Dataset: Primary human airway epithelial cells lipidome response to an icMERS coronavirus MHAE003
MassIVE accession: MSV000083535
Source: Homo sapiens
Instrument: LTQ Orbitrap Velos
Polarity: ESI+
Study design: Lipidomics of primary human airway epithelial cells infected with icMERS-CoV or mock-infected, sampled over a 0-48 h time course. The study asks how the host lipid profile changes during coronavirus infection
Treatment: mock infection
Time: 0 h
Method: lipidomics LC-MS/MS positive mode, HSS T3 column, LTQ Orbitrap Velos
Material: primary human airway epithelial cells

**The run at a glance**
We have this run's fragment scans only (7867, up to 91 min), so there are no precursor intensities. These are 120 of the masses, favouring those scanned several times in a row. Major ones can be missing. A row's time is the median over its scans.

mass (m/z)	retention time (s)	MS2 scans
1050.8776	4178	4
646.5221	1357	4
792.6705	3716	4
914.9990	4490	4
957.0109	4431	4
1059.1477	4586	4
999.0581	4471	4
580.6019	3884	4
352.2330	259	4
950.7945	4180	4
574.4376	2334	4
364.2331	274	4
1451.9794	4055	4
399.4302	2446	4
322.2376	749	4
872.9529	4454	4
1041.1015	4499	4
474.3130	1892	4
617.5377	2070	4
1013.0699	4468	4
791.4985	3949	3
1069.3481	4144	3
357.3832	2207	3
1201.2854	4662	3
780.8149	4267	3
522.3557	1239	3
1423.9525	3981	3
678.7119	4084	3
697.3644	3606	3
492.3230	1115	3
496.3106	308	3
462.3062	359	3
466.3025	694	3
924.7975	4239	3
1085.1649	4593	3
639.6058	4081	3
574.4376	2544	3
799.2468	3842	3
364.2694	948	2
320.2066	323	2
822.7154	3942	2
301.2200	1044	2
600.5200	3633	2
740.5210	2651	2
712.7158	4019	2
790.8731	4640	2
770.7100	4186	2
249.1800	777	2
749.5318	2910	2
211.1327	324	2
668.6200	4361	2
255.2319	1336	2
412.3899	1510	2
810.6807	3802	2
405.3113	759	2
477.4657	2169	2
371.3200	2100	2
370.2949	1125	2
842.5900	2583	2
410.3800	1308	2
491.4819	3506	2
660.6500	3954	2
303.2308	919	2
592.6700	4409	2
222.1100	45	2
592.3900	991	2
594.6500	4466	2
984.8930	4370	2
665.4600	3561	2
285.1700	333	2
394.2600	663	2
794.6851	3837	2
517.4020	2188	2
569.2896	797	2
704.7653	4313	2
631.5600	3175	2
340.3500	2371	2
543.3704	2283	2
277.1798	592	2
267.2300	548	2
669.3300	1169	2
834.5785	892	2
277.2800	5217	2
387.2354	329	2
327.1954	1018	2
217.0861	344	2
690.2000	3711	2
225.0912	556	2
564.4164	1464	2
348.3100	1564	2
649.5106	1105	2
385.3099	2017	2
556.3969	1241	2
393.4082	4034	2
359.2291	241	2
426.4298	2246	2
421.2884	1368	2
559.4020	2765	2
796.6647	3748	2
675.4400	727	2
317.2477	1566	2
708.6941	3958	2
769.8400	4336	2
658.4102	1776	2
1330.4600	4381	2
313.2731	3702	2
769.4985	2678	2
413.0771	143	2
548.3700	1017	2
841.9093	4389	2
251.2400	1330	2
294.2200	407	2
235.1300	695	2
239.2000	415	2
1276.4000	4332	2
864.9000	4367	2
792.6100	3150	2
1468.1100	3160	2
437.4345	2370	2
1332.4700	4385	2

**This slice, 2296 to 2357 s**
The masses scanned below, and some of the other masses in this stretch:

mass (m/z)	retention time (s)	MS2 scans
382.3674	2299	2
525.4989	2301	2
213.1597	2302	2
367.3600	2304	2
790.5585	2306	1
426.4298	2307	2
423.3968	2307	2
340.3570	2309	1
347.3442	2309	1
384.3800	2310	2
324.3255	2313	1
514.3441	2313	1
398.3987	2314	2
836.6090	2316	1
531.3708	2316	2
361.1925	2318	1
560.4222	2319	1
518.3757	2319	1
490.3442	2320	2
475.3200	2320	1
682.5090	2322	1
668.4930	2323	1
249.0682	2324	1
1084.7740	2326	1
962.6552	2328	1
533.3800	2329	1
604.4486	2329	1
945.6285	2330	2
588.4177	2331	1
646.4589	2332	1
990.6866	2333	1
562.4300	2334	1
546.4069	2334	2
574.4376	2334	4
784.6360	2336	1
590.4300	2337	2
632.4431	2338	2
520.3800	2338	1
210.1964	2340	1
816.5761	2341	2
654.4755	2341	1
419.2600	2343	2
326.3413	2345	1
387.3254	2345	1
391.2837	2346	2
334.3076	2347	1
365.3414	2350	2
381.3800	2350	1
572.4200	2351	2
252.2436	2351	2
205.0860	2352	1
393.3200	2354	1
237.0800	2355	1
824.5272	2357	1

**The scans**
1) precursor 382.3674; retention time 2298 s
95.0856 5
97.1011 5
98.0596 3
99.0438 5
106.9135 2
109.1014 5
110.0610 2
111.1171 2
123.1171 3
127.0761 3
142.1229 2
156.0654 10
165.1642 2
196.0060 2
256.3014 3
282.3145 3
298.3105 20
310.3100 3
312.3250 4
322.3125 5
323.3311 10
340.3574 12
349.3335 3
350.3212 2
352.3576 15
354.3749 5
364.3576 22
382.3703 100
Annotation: Ion C24H48NO2+, likely [M+H]+ of C24H47NO2; structure open.
Peaks:
  95.0856 C7H11+
  97.1011 C7H13+
  98.0596 C5H8NO+
  99.0438 C5H7O2+
  109.1014 C8H13+
  110.0610 C6H8NO+
  111.1171 C8H15+
  123.1171 C9H15+
  127.0761 C7H11O2+
  142.1229 C8H16NO+
  165.1642 C12H21+
  256.3014 C17H38N+
  282.3145 C19H40N+
  298.3105 C19H40NO+
  310.3100 C20H40NO+
  312.3250 C20H42NO+
  322.3125 C21H40NO+
  323.3311 C22H43O+
  340.3574 C22H46NO+
  352.3576 C23H46NO+
  354.3749 C23H48NO+
  364.3576 C24H46NO+
  382.3703 C24H48NO2+ precursor

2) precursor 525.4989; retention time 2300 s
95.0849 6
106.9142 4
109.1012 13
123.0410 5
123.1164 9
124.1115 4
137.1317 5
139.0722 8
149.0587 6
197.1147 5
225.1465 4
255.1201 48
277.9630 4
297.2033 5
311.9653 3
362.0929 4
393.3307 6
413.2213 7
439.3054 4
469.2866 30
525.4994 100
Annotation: Small ions: 124.1115 C8H14N+, 123.1164 C9H15+, 109.1012 C8H13+, 95.0849 C7H11+.

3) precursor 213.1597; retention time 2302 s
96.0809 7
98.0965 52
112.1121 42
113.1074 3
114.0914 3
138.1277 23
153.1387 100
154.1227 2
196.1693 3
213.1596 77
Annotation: Ion C11H21N2O2+, likely [M+H]+ of C11H20N2O2; structure open.
Peaks:
  96.0809 C6H10N+
  98.0965 C6H12N+
  112.1121 C7H14N+
  138.1277 C9H16N+
  153.1387 C9H17N2+
  213.1596 C11H21N2O2+ precursor

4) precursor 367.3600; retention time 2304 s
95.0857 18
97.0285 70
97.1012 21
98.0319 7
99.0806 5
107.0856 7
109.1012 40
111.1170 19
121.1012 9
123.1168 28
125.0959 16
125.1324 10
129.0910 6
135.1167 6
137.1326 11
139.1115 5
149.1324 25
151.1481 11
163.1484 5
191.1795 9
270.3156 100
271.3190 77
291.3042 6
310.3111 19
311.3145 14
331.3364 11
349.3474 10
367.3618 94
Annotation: Small ions: 163.1484 C12H19+, 151.1481 C11H19+, 149.1324 C11H17+, 137.1326 C10H17+, 135.1167 C10H15+, 125.1324 C9H17+, 123.1168 C9H15+, 121.1012 C9H13+, 111.1170 C8H15+, 109.1012 C8H13+, 107.0856 C8H11+, 97.1012 C7H13+, 95.0857 C7H11+.

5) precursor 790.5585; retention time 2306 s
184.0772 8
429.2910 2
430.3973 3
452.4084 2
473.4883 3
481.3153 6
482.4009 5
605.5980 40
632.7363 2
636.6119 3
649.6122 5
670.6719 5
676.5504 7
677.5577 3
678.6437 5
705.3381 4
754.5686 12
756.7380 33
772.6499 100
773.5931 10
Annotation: Ion formula probably C42H81NO10P+. Much of the strong signal is not assigned to this ion.

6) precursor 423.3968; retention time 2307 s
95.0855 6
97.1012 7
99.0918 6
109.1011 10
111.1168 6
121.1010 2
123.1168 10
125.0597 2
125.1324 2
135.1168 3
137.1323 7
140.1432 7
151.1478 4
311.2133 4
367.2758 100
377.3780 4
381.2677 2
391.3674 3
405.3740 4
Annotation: Small ions: 140.1432 C9H18N+, 137.1323 C10H17+, 123.1168 C9H15+, 111.1168 C8H15+, 109.1011 C8H13+, 99.0918 C5H11N2+, 97.1012 C7H13+, 95.0855 C7H11+.

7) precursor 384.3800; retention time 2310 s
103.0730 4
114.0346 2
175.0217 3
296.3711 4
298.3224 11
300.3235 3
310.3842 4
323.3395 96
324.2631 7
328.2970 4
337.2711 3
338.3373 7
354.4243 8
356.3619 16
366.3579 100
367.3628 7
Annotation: Ion formula probably C24H50NO2+. A better scan would help confirm this. Much of the strong signal is not assigned to this ion.

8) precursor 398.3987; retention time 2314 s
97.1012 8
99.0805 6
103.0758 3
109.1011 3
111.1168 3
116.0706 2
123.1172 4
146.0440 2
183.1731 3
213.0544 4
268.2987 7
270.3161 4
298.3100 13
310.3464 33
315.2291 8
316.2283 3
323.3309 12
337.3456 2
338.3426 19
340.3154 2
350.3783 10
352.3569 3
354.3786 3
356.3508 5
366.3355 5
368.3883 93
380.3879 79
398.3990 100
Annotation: Ion C25H52NO2+, likely [M+H]+ of C25H51NO2; structure open.
Peaks:
  97.1012 C7H13+
  99.0805 C6H11O+
  123.1172 C9H15+
  268.2987 C18H38N+
  298.3100 C19H40NO+
  310.3464 C21H44N+
  323.3309 C22H43O+
  338.3426 C22H44NO+
  350.3783 C24H48N+
  356.3508 C22H46NO2+
  368.3883 C24H50NO+
  380.3879 C25H50NO+
  398.3990 C25H52NO2+ precursor

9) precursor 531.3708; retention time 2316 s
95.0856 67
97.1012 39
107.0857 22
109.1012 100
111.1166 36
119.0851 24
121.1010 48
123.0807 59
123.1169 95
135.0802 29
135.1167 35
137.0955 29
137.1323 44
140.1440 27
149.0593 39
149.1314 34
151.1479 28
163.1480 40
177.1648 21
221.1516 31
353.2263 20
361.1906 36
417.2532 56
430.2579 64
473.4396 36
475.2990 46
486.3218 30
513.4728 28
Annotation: Small ions: 163.1480 C12H19+, 151.1479 C11H19+, 140.1440 C9H18N+, 137.1323 C10H17+, 135.1167 C10H15+, 123.1169 C9H15+, 121.1010 C9H13+, 119.0851 C9H11+, 111.1166 C8H15+, 109.1012 C8H13+, 107.0857 C8H11+, 97.1012 C7H13+, 95.0856 C7H11+.

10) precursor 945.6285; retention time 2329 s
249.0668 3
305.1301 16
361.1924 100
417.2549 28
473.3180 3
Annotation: Ion formula probably C58H91O6P2+. Class: Benzene and substituted derivatives.
Peaks:
  305.1301 C17H22O3P+
Possible structures for C29H45O3P [2M+H]+ (probability):
  0.29 bis(2,4-ditert-butylphenyl) methyl phosphite, COP(Oc1ccc(C(C)(C)C)cc1C(C)(C)C)Oc1ccc(C(C)(C)C)cc1C(C)(C)C
  0.11 CC(C)(C)c1ccc(OP(C)(=O)Oc2ccc(C(C)(C)C)cc2C(C)(C)C)c(C(C)(C)C)c1
  0.60 none of these

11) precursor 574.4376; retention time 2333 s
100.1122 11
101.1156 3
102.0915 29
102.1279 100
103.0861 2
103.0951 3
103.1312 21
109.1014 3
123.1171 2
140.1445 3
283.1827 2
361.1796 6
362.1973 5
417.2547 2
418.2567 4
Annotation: Small ions: 102.1279 C6H16N+, 100.1122 C6H14N+.

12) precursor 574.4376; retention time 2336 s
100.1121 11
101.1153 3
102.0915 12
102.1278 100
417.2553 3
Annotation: Formula C29H54F3N7O ([M+H]+), rings plus double bonds: 5. No structure assigned.
Peaks:
  100.1121 C6H14N+
  102.0915 C5H12NO+
  102.1278 C6H16N+

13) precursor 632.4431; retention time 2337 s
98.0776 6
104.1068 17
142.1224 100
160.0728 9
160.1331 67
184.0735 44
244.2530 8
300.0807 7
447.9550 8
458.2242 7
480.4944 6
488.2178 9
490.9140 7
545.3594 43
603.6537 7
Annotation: Small ions: 104.1068 C5H14NO+. Tentative formulas, best first: C37H63NO5P+, score 0.14.

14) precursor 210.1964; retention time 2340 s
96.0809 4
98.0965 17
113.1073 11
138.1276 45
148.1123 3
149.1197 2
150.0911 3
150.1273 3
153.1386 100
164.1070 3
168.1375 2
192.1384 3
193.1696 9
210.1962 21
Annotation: Ion C12H24N3+, likely [M+H]+ of C12H23N3; structure open.
Peaks:
  98.0965 C6H12N+
  113.1073 C6H13N2+
  138.1276 C9H16N+
  153.1386 C9H17N2+
  193.1696 C12H21N2+
  210.1962 C12H24N3+ precursor

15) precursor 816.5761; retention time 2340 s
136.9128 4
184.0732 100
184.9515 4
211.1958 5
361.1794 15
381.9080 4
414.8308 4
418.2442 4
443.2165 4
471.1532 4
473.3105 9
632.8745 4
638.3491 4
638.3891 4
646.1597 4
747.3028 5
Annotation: A weak lead: PC 36:3;O2, C44H82NO10P, [M+H]+.
Peaks:
  184.0732 C5H15NO4P+

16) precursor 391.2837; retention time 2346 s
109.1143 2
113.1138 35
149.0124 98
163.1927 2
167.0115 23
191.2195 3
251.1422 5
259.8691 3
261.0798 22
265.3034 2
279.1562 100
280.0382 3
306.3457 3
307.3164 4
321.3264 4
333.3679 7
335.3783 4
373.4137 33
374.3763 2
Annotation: Ion formula probably C24H39O4+. Much of the strong signal is not assigned to this ion.

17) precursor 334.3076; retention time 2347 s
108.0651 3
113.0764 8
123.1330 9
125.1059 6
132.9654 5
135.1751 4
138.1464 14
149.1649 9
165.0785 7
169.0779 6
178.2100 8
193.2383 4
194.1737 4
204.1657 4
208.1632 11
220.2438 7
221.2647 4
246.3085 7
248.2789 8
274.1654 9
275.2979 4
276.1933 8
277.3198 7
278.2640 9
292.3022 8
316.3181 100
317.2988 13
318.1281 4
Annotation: Ion formula probably C22H40NO+. A better scan would help confirm this. Much of the strong signal is not assigned to this ion.

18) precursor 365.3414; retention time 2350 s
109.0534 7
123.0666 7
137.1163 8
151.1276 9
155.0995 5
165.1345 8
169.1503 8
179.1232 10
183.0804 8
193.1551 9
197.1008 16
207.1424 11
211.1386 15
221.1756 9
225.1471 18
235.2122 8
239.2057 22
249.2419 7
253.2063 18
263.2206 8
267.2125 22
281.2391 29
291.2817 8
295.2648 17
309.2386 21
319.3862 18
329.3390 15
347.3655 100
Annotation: The ion is C24H45O2+. A better scan would help confirm this. Much of the strong signal is not assigned to this ion.

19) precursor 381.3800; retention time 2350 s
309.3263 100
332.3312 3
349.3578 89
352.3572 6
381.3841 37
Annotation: Ion formula probably C24H49N2O+.
Peaks:
  309.3263 C20H41N2+
  349.3578 C23H45N2+
  352.3572 C23H46NO+
  381.3841 C24H49N2O+ precursor

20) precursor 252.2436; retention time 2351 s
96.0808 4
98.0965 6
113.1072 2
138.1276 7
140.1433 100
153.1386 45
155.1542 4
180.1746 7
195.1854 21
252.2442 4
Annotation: Ion C15H30N3+, likely [M+H]+ of C15H29N3; structure open.
Peaks:
  98.0965 C6H12N+
  138.1276 C9H16N+
  140.1433 C9H18N+
  153.1386 C9H17N2+
  180.1746 C12H22N+
  195.1854 C12H23N2+
  252.2442 C15H30N3+ precursor

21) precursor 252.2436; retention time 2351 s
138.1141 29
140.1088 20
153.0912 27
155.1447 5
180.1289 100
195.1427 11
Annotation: The ion is C15H30N3+. A better scan would help confirm this. Much of the strong signal is not assigned to this ion.

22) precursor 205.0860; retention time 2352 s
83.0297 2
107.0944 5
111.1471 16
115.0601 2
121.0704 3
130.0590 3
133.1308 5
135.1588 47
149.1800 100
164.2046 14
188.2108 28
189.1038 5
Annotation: The ion is C12H13O3+. A better scan would help confirm this. Much of the strong signal is not assigned to this ion.

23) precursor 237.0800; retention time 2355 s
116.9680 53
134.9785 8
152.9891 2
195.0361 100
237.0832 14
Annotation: Likely inorganic or metal-containing ion.

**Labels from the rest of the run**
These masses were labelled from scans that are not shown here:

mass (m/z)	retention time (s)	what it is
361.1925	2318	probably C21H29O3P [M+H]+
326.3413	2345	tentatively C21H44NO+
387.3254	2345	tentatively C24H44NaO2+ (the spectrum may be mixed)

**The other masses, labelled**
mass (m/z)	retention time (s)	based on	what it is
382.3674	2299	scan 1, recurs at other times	probably C24H47NO2 [M+H]+ (perhaps background, or a peak's tail)
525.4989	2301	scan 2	unlabelled
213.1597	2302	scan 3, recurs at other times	probably C11H20N2O2 [M+H]+ (perhaps background, or a peak's tail)
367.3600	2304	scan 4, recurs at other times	unlabelled (perhaps background, or a peak's tail)
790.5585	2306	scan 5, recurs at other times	tentatively C42H81NO10P+ (the spectrum may be mixed) (perhaps background, or a peak's tail)
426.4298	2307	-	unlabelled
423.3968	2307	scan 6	unlabelled
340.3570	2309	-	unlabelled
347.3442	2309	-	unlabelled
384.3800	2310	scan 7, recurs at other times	tentatively C24H50NO2+ (the spectrum may be mixed) (perhaps background, or a peak's tail)
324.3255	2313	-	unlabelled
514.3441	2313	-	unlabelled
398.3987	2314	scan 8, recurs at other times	probably C25H51NO2 [M+H]+ (perhaps background, or a peak's tail)
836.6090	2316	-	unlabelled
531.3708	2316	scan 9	unlabelled
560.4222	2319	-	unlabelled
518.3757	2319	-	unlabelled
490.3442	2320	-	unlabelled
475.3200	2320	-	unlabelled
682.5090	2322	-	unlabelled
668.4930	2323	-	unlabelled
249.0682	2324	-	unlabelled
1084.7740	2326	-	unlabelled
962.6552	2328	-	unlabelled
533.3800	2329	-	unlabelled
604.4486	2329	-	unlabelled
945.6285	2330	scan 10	tentatively C58H91O6P2+
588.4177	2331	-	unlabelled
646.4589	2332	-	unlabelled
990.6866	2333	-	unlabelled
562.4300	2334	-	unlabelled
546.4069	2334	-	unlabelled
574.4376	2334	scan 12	probably C29H54F3N7O [M+H]+
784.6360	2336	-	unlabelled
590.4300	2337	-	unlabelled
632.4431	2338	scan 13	unlabelled
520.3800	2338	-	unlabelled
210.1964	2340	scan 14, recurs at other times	probably C12H23N3 [M+H]+ (perhaps background, or a peak's tail)
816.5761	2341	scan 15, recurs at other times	tentatively PC 36:3;O2, C44H82NO10P [M+H]+ (perhaps background, or a peak's tail)
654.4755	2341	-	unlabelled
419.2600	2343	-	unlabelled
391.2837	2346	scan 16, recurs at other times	tentatively C24H39O4+ (the spectrum may be mixed) (perhaps background, or a peak's tail)
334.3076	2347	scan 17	tentatively C22H40NO+ (the spectrum may be mixed)
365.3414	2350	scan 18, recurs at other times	probably C24H45O2+ (the spectrum may be mixed) (perhaps background, or a peak's tail)
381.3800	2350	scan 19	tentatively C24H49N2O+
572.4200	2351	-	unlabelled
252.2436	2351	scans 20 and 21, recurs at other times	probably C15H29N3 [M+H]+ (perhaps background, or a peak's tail)
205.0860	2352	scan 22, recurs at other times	probably C12H13O3+ (the spectrum may be mixed) (perhaps background, or a peak's tail)
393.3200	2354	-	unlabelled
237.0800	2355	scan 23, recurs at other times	probably an inorganic or metal-containing ion (perhaps background, or a peak's tail)
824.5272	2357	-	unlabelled